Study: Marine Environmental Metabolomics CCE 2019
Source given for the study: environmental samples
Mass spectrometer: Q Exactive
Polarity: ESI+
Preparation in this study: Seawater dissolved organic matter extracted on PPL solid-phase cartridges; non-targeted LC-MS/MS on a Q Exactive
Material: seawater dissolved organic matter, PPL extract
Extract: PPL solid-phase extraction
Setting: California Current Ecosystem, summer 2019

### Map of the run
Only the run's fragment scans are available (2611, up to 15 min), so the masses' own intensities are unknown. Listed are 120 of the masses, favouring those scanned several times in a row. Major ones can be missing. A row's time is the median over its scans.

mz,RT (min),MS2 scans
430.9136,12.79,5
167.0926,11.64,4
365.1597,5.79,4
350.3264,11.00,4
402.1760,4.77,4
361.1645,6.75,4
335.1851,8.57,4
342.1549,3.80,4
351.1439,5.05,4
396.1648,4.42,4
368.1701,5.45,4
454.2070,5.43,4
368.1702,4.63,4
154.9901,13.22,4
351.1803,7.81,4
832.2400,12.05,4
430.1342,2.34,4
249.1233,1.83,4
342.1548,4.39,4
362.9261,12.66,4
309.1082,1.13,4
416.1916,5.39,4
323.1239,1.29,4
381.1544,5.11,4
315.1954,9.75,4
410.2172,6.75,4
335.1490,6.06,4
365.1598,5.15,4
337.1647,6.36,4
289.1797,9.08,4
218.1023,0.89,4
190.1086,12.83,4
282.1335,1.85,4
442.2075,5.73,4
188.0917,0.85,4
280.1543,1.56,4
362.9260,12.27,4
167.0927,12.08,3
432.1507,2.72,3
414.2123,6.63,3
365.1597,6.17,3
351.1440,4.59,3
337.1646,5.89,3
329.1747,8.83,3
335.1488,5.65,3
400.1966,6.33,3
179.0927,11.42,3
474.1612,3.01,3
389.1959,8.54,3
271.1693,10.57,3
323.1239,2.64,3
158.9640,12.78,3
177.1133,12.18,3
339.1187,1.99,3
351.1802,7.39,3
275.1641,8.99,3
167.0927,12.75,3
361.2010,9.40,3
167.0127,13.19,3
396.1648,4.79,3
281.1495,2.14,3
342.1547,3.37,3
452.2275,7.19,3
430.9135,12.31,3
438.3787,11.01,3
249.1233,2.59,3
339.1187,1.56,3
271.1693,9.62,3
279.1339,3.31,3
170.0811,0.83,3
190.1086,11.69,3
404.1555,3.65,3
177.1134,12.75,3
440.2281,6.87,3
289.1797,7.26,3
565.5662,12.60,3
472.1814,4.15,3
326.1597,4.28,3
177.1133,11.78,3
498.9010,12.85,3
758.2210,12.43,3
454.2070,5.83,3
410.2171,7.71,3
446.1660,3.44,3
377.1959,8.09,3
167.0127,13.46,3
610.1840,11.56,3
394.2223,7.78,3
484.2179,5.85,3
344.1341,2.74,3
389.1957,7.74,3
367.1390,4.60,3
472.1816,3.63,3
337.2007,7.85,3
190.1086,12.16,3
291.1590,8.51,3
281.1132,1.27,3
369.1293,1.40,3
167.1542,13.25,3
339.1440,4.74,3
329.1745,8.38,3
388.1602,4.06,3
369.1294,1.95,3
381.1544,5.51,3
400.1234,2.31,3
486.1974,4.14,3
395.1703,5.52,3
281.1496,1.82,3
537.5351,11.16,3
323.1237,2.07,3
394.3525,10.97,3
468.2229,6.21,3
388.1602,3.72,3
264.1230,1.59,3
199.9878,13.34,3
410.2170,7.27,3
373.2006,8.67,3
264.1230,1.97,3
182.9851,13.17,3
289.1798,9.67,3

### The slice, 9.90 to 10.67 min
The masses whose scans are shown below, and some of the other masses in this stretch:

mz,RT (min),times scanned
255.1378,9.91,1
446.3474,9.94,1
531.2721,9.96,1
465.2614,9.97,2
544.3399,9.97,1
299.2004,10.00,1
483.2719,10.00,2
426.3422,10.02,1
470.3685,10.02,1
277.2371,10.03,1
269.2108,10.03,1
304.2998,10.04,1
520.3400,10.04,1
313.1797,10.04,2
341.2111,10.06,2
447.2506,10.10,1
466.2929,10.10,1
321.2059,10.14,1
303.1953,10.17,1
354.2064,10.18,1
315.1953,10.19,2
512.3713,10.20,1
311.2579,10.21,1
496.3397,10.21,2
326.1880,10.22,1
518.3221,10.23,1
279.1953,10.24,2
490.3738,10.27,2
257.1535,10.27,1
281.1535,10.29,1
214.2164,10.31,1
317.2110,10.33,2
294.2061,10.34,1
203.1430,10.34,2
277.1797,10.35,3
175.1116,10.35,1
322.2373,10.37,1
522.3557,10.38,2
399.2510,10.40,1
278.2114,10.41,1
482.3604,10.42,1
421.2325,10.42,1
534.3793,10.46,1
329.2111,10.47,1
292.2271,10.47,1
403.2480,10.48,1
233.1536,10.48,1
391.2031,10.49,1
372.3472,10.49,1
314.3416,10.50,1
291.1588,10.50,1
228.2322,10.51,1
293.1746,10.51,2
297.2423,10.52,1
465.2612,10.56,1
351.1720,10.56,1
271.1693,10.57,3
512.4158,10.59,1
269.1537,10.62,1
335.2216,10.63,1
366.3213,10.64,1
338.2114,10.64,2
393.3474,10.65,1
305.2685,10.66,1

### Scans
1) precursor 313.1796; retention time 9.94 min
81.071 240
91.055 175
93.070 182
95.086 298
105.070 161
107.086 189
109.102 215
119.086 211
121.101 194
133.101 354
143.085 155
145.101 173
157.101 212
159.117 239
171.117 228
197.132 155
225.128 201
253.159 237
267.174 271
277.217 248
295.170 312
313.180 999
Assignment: The ion is C20H25O3+.
Assigned peaks:
  313.180 C20H25O3+ (precursor)
  295.170 C20H23O2+
  267.174 C19H23O+
  253.159 C18H21O+
  225.128 C16H17O+
  197.132 C15H17+
  171.117 C13H15+
  159.117 C12H15+
  143.085 C11H11+
  121.101 C9H13+
  119.086 C9H11+
  109.102 C8H13+
  107.086 C8H11+
  105.070 C8H9+
  95.086 C7H11+
  93.070 C7H9+
  91.055 C7H7+
  81.071 C6H9+

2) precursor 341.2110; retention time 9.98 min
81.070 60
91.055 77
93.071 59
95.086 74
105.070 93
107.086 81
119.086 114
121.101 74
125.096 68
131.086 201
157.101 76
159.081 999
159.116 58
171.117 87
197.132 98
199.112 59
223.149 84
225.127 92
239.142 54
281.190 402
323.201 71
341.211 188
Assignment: The ion is C22H29O3+.
Assigned peaks:
  341.211 C22H29O3+ (precursor)
  323.201 C22H27O2+
  225.127 C16H17O+
  223.149 C17H19+
  199.112 C14H15O+
  197.132 C15H17+
  171.117 C13H15+
  159.081 C11H11O+
  131.086 C10H11+
  125.096 C8H13O+
  121.101 C9H13+
  119.086 C9H11+
  107.086 C8H11+
  105.070 C8H9+
  95.086 C7H11+
  93.071 C7H9+
  91.055 C7H7+
  81.070 C6H9+
Possible structures (probability):
  CC(=O)OC(=O)C=C(C)C=CC=C(C)C=CC1=C(C)C=CCC1(C)C as [M+H]+: 9%
  CC(=O)OC1CC(C)(C)C(=C=CC(C)=CC=CC(C)=CC=O)C(C)(O)C1 as [M+H-H2O]+: 4%
  none of these: 87%

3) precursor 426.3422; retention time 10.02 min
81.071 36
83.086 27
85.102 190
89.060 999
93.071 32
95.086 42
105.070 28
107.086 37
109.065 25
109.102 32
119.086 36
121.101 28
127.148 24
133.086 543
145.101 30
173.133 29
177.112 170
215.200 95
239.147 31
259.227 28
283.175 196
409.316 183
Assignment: C21H48NO7+; most likely C21H44O7 as [M+NH4]+. No structure assigned. Likely class: Organooxygen compounds.
Assigned peaks:
  409.316 C21H45O7+
  215.200 C13H27O2+
  177.112 C8H17O4+
  95.086 C7H11+
  89.060 C4H9O2+
  85.102 C6H13+
Possible structures for C21H44O7 [M+NH4]+ (probability):
  CCCCCCCCCOCCOCCOCCOCCOCCOCCO: 49%
  none of these: 51%

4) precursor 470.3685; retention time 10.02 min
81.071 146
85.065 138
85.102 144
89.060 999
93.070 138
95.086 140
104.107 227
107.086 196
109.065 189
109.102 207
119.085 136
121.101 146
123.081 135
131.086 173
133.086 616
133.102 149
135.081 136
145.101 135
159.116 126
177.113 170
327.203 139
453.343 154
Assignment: The ion is C23H52NO8+.
Assigned peaks:
  453.343 C23H49O8+
  327.203 C14H31O8+
  177.113 C8H17O4+
  159.116 C12H15+
  135.081 C9H11O+
  131.086 C10H11+
  123.081 C8H11O+
  121.101 C9H13+
  119.085 C9H11+
  109.102 C8H13+
  109.065 C7H9O+
  107.086 C8H11+
  95.086 C7H11+
  93.070 C7H9+
  89.060 C4H9O2+
  85.102 C6H13+
  85.065 C5H9O+
  81.071 C6H9+

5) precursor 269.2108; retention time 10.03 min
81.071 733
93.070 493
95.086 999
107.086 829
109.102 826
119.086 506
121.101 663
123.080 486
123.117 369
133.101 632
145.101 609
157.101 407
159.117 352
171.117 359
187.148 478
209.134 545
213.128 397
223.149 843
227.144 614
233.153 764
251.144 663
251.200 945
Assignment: The ion is C16H29O3+.
Assigned peaks:
  251.200 C16H27O2+
  187.148 C14H19+
  171.117 C13H15+
  123.117 C9H15+
  123.080 C8H11O+
  121.101 C9H13+
  119.086 C9H11+
  109.102 C8H13+
  107.086 C8H11+
  95.086 C7H11+
  93.070 C7H9+
  81.071 C6H9+

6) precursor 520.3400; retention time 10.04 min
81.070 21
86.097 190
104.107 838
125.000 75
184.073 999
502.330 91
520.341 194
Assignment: lysophosphatidylcholine; LPC 18:2; C26H50NO7P; [M+H]+.
Assigned peaks:
  520.341 C26H51NO7P+ (precursor)
  502.330 C26H49NO6P+
  184.073 C5H15NO4P+
  125.000 C2H6O4P+
  104.107 C5H14NO+
  86.097 C5H12N+

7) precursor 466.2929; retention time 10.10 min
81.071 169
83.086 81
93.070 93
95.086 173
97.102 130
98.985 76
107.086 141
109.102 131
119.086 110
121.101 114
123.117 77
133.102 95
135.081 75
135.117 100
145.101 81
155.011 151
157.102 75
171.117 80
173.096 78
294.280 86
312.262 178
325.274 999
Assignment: Fragments are those of a lysophosphatidylethanolamine. Mass fits LPE 17:1, C22H44NO7P, as [M+H]+.
Assigned peaks:
  325.274 C20H37O3+
  294.280 C19H36NO+
  171.117 C13H15+
  155.011 C3H8O5P+
  135.117 C10H15+
  135.081 C9H11O+
  123.117 C9H15+
  121.101 C9H13+
  119.086 C9H11+
  109.102 C8H13+
  107.086 C8H11+
  98.985 H4O4P+
  97.102 C7H13+
  95.086 C7H11+
  93.070 C7H9+
  83.086 C6H11+
  81.071 C6H9+

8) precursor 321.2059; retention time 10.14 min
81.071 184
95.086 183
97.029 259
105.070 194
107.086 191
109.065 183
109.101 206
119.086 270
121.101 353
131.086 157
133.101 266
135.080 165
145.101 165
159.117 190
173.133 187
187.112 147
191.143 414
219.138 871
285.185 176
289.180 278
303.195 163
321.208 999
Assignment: The ion is C19H29O4+.
Assigned peaks:
  321.208 C19H29O4+ (precursor)
  289.180 C18H25O3+
  219.138 C14H19O2+
  191.143 C13H19O+
  187.112 C13H15O+
  173.133 C13H17+
  159.117 C12H15+
  135.080 C9H11O+
  131.086 C10H11+
  121.101 C9H13+
  119.086 C9H11+
  109.101 C8H13+
  109.065 C7H9O+
  107.086 C8H11+
  105.070 C8H9+
  97.029 C5H5O2+
  95.086 C7H11+
  81.071 C6H9+

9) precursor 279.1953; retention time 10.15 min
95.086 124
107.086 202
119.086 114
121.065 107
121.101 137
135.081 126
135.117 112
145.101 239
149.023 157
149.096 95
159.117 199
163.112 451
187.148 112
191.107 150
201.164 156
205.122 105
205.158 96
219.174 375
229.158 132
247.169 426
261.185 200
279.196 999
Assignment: The ion is C17H27O3+.
Assigned peaks:
  279.196 C17H27O3+ (precursor)
  261.185 C17H25O2+
  247.169 C16H23O2+
  219.174 C15H23O+
  205.122 C13H17O2+
  201.164 C15H21+
  191.107 C12H15O2+
  187.148 C14H19+
  163.112 C11H15O+
  159.117 C12H15+
  149.096 C10H13O+
  135.117 C10H15+
  135.081 C9H11O+
  121.101 C9H13+
  121.065 C8H9O+
  119.086 C9H11+
  107.086 C8H11+
  95.086 C7H11+

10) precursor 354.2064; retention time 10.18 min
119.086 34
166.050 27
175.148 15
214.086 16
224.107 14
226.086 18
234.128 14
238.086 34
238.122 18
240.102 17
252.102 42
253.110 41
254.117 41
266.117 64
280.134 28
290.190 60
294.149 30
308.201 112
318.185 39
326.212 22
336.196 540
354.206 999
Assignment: The ion is C22H28NO3+.
Assigned peaks:
  354.206 C22H28NO3+ (precursor)
  336.196 C22H26NO2+
  326.212 C21H28NO2+
  294.149 C19H20NO2+
  290.190 C21H24N+
  280.134 C18H18NO2+
  266.117 C17H16NO2+
  252.102 C16H14NO2+
  238.086 C15H12NO2+
  166.050 C8H8NO3+
  119.086 C9H11+

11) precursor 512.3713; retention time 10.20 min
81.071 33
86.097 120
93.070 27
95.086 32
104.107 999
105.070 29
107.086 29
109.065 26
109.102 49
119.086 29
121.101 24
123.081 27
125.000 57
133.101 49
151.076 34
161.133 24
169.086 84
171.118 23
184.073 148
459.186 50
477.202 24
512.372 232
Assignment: C25H55NO7P+; most likely C25H54NO7P as [M+H]+. No structure assigned. Likely class: Glycerophospholipids.
Assigned peaks:
  512.372 C25H55NO7P+ (precursor)
  184.073 C5H15NO4P+
  169.086 C9H13O3+
  125.000 C2H6O4P+
  109.102 C8H13+
  104.107 C5H14NO+
  86.097 C5H12N+
Possible structures for C25H54NO7P [M+H]+ (probability):
  1-O-(2-methoxyhexadecyl)-glycerol-3-phosphocholine, CCCCCCCCCCCCCCC(COCC(O)COP(=O)([O-])OCC[N+](C)(C)C)OC: 24%
  none of these: 76%

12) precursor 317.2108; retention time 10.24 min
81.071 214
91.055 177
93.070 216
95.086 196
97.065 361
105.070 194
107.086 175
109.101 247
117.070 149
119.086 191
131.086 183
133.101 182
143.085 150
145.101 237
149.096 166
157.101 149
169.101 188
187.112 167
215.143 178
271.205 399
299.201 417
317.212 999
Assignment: The ion is C20H29O3+.
Assigned peaks:
  317.212 C20H29O3+ (precursor)
  299.201 C20H27O2+
  215.143 C15H19O+
  187.112 C13H15O+
  169.101 C13H13+
  149.096 C10H13O+
  143.085 C11H11+
  131.086 C10H11+
  119.086 C9H11+
  117.070 C9H9+
  109.101 C8H13+
  107.086 C8H11+
  105.070 C8H9+
  97.065 C6H9O+
  95.086 C7H11+
  93.070 C7H9+
  91.055 C7H7+
  81.071 C6H9+

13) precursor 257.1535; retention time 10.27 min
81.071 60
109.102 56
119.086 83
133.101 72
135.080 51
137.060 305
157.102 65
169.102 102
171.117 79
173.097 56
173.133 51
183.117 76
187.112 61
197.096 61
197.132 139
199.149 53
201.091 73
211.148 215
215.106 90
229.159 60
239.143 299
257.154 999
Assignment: The ion is C17H21O2+.
Assigned peaks:
  257.154 C17H21O2+ (precursor)
  239.143 C17H19O+
  229.159 C16H21O+
  211.148 C16H19+
  201.091 C13H13O2+
  199.149 C15H19+
  197.132 C15H17+
  197.096 C14H13O+
  187.112 C13H15O+
  183.117 C14H15+
  173.133 C13H17+
  171.117 C13H15+
  169.102 C13H13+
  137.060 C8H9O2+
  135.080 C9H11O+
  119.086 C9H11+
  109.102 C8H13+
  81.071 C6H9+

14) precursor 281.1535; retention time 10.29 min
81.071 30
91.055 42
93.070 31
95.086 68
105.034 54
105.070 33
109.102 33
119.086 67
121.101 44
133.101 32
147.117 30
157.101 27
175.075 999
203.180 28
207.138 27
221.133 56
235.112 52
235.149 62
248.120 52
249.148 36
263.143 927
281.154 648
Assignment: C19H21O2+; most likely C19H20O2 as [M+H]+. No structure assigned.
Assigned peaks:
  281.154 C19H21O2+ (precursor)
  263.143 C19H19O+
  235.149 C18H19+
  235.112 C17H15O+
  221.133 C17H17+
  175.075 C11H11O2+
  121.101 C9H13+
  119.086 C9H11+
  105.034 C7H5O+
  95.086 C7H11+
  91.055 C7H7+

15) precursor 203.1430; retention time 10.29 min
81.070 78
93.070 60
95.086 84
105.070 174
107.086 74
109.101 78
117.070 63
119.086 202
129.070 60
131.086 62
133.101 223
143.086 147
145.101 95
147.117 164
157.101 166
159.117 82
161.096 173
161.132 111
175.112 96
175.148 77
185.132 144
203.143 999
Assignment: The ion is C14H19O+.
Assigned peaks:
  203.143 C14H19O+ (precursor)
  185.132 C14H17+
  175.148 C13H19+
  175.112 C12H15O+
  161.132 C12H17+
  161.096 C11H13O+
  159.117 C12H15+
  147.117 C11H15+
  143.086 C11H11+
  131.086 C10H11+
  129.070 C10H9+
  119.086 C9H11+
  117.070 C9H9+
  109.101 C8H13+
  107.086 C8H11+
  105.070 C8H9+
  95.086 C7H11+
  93.070 C7H9+
  81.070 C6H9+

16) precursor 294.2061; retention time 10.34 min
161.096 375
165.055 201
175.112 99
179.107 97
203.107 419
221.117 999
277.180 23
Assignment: The ion is C17H28NO3+. Likely class: Benzene and substituted derivatives.
Assigned peaks:
  221.117 C13H17O3+
  179.107 C11H15O2+
  175.112 C12H15O+
  165.055 C9H9O3+
  161.096 C11H13O+

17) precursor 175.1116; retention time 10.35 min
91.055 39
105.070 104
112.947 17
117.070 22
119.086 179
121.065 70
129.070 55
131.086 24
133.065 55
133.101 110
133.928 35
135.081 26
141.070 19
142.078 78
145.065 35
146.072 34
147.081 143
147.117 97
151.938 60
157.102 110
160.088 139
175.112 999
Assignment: The ion is C12H15O+.
Assigned peaks:
  175.112 C12H15O+ (precursor)
  160.088 C11H12O+•
  147.117 C11H15+
  147.081 C10H11O+
  145.065 C10H9O+
  142.078 C11H10+•
  141.070 C11H9+
  135.081 C9H11O+
  133.065 C9H9O+
  131.086 C10H11+
  129.070 C10H9+
  121.065 C8H9O+
  119.086 C9H11+
  117.070 C9H9+
  105.070 C8H9+
  91.055 C7H7+

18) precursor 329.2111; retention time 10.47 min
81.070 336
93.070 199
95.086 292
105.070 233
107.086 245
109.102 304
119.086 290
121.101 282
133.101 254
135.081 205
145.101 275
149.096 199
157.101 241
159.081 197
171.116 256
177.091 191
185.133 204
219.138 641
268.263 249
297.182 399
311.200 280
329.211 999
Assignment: The ion is C21H29O3+.
Assigned peaks:
  329.211 C21H29O3+ (precursor)
  311.200 C21H27O2+
  219.138 C14H19O2+
  185.133 C14H17+
  177.091 C11H13O2+
  171.116 C13H15+
  159.081 C11H11O+
  149.096 C10H13O+
  135.081 C9H11O+
  121.101 C9H13+
  119.086 C9H11+
  109.102 C8H13+
  107.086 C8H11+
  105.070 C8H9+
  95.086 C7H11+
  93.070 C7H9+
  81.070 C6H9+

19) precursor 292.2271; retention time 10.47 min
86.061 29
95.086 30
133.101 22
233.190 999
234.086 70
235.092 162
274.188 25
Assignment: The ion is C18H30NO2+.
Assigned peaks:
  233.190 C16H25O+

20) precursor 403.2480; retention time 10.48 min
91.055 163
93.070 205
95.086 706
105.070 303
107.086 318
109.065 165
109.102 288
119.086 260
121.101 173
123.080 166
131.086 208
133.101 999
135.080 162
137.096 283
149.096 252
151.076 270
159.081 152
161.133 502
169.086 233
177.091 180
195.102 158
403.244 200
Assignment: The ion is C24H35O5+.
Assigned peaks:
  195.102 C11H15O3+
  177.091 C11H13O2+
  169.086 C9H13O3+
  161.133 C12H17+
  159.081 C11H11O+
  151.076 C9H11O2+
  149.096 C10H13O+
  137.096 C9H13O+
  135.080 C9H11O+
  131.086 C10H11+
  123.080 C8H11O+
  121.101 C9H13+
  119.086 C9H11+
  109.102 C8H13+
  109.065 C7H9O+
  107.086 C8H11+
  105.070 C8H9+
  95.086 C7H11+
  93.070 C7H9+
  91.055 C7H7+

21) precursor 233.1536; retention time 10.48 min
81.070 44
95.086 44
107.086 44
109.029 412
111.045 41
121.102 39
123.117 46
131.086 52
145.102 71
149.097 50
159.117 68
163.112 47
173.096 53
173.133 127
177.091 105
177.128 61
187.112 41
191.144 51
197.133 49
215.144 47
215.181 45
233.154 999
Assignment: The ion is C15H21O2+.
Assigned peaks:
  233.154 C15H21O2+ (precursor)
  215.144 C15H19O+
  197.133 C15H17+
  191.144 C13H19O+
  187.112 C13H15O+
  177.128 C12H17O+
  177.091 C11H13O2+
  173.133 C13H17+
  163.112 C11H15O+
  159.117 C12H15+
  149.097 C10H13O+
  131.086 C10H11+
  123.117 C9H15+
  121.102 C9H13+
  111.045 C6H7O2+
  109.029 C6H5O2+
  107.086 C8H11+
  95.086 C7H11+
  81.070 C6H9+

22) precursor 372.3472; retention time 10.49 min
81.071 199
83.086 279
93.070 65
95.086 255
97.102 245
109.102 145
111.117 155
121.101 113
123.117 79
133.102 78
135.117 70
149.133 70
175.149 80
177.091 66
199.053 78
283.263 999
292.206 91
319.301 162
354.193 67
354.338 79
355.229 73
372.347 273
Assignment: The ion is C22H46NO3+.
Assigned peaks:
  372.347 C22H46NO3+ (precursor)
  354.338 C22H44NO2+
  319.301 C22H39O+
  283.263 C18H35O2+
  175.149 C13H19+
  149.133 C11H17+
  135.117 C10H15+
  123.117 C9H15+
  121.101 C9H13+
  111.117 C8H15+
  109.102 C8H13+
  97.102 C7H13+
  95.086 C7H11+
  93.070 C7H9+
  83.086 C6H11+
  81.071 C6H9+

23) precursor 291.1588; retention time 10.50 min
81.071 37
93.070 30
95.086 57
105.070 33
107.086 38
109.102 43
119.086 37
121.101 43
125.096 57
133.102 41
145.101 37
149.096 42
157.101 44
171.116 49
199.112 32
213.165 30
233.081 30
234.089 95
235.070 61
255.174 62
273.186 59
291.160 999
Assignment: C17H23O4+; most likely C17H22O4 as [M+H]+. No structure assigned.
Assigned peaks:
  291.160 C17H23O4+ (precursor)
  234.089 C13H14O4+•
  233.081 C13H13O4+
  213.165 C16H21+
  199.112 C14H15O+
  149.096 C10H13O+
  125.096 C8H13O+
  121.101 C9H13+
  119.086 C9H11+
  109.102 C8H13+
  107.086 C8H11+
  105.070 C8H9+
  95.086 C7H11+
  93.070 C7H9+
  81.071 C6H9+

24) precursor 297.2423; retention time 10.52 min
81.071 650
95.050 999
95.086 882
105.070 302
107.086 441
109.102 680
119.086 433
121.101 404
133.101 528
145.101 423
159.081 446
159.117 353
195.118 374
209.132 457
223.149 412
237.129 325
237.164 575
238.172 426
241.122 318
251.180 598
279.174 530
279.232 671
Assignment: The ion is C18H33O3+.
Assigned peaks:
  279.232 C18H31O2+
  159.117 C12H15+
  121.101 C9H13+
  119.086 C9H11+
  109.102 C8H13+
  107.086 C8H11+
  105.070 C8H9+
  95.086 C7H11+
  95.050 C6H7O+
  81.071 C6H9+

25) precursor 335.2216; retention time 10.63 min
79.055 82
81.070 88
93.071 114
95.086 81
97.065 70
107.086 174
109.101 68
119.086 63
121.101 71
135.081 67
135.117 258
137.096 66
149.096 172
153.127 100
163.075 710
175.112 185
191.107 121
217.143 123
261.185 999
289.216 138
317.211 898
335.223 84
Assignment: The ion is C20H31O4+.
Assigned peaks:
  335.223 C20H31O4+ (precursor)
  317.211 C20H29O3+
  289.216 C19H29O2+
  261.185 C17H25O2+
  191.107 C12H15O2+
  175.112 C12H15O+
  163.075 C10H11O2+
  153.127 C10H17O+
  149.096 C10H13O+
  137.096 C9H13O+
  135.117 C10H15+
  135.081 C9H11O+
  121.101 C9H13+
  119.086 C9H11+
  109.101 C8H13+
  107.086 C8H11+
  97.065 C6H9O+
  95.086 C7H11+
  93.071 C7H9+
  81.070 C6H9+
  79.055 C6H7+

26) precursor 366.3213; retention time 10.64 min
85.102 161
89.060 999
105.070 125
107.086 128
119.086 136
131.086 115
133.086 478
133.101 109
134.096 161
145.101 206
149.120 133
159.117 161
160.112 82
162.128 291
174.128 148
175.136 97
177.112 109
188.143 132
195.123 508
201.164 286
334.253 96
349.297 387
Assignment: The ion is C19H44NO5+. Likely class: Organooxygen compounds.
Assigned peaks:
  349.297 C19H41O5+
  201.164 C15H21+
  195.123 C8H19O5+
  162.128 C11H16N+
  159.117 C12H15+
  131.086 C10H11+
  119.086 C9H11+
  107.086 C8H11+
  105.070 C8H9+
  85.102 C6H13+

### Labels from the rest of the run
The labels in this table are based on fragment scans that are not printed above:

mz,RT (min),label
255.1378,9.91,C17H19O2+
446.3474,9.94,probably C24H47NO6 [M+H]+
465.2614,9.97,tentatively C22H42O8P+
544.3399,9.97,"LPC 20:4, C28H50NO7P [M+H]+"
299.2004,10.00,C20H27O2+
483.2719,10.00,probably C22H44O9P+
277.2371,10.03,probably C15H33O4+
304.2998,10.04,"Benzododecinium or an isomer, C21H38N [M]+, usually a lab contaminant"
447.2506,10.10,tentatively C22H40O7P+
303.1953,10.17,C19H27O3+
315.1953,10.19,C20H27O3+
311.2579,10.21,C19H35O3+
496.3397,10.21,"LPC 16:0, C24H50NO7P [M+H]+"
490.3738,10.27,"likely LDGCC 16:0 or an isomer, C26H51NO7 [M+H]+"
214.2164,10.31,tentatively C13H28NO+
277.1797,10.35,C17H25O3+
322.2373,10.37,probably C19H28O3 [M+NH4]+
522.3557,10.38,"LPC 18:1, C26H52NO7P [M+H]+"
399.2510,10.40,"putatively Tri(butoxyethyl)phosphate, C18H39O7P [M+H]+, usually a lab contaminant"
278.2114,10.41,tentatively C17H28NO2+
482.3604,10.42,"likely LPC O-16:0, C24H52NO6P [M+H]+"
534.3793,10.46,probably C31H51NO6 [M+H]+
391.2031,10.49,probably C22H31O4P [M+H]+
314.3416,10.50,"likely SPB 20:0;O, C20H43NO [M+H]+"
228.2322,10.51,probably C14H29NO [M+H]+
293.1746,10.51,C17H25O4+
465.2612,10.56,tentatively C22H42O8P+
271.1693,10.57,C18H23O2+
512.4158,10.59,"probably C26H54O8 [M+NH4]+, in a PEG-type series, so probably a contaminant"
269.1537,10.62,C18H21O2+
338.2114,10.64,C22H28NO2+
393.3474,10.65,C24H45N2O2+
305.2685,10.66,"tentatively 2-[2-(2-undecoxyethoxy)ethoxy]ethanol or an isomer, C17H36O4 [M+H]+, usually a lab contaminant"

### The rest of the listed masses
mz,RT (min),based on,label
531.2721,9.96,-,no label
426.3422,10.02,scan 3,probably C21H44O7 [M+NH4]+
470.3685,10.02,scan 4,C23H52NO8+
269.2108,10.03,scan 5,C16H29O3+
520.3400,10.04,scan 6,"LPC 18:2, C26H50NO7P [M+H]+"
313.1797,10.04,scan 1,C20H25O3+
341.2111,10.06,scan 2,C22H29O3+
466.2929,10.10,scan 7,"LPE 17:1, C22H44NO7P [M+H]+"
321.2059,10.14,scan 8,C19H29O4+
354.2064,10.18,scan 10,C22H28NO3+
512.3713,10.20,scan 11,probably C25H54NO7P [M+H]+
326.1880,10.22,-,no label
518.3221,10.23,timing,probably [M+Na]+ of the molecule that gives 496.3397 (LPC 16:0)
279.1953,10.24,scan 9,C17H27O3+
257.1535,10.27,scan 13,C17H21O2+
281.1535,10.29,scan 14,probably C19H20O2 [M+H]+
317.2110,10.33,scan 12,C20H29O3+
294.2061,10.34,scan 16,C17H28NO3+
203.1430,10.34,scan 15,C14H19O+
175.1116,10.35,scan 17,C12H15O+
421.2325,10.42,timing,"probably [M+Na]+ of the molecule that gives 399.2510 (putatively Tri(butoxyethyl)phosphate), usually a lab contaminant"
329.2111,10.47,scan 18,C21H29O3+
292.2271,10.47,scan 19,C18H30NO2+
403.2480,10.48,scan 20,C24H35O5+
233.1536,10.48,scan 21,C15H21O2+
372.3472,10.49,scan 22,C22H46NO3+
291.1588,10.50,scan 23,probably C17H22O4 [M+H]+
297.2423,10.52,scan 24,C18H33O3+
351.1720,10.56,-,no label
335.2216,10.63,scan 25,C20H31O4+
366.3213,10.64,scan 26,C19H44NO5+

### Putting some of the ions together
- At 10.21 min, 2 masses probably come from one molecule, LPC 16:0 (C24H50NO7P): 496.3397 [M+H]+ and 518.3221 [M+Na]+.
- At 10.40 min, 2 masses probably come from one molecule, putatively Tri(butoxyethyl)phosphate (C18H39O7P), usually a lab contaminant: 399.2510 [M+H]+ and 421.2325 [M+Na]+.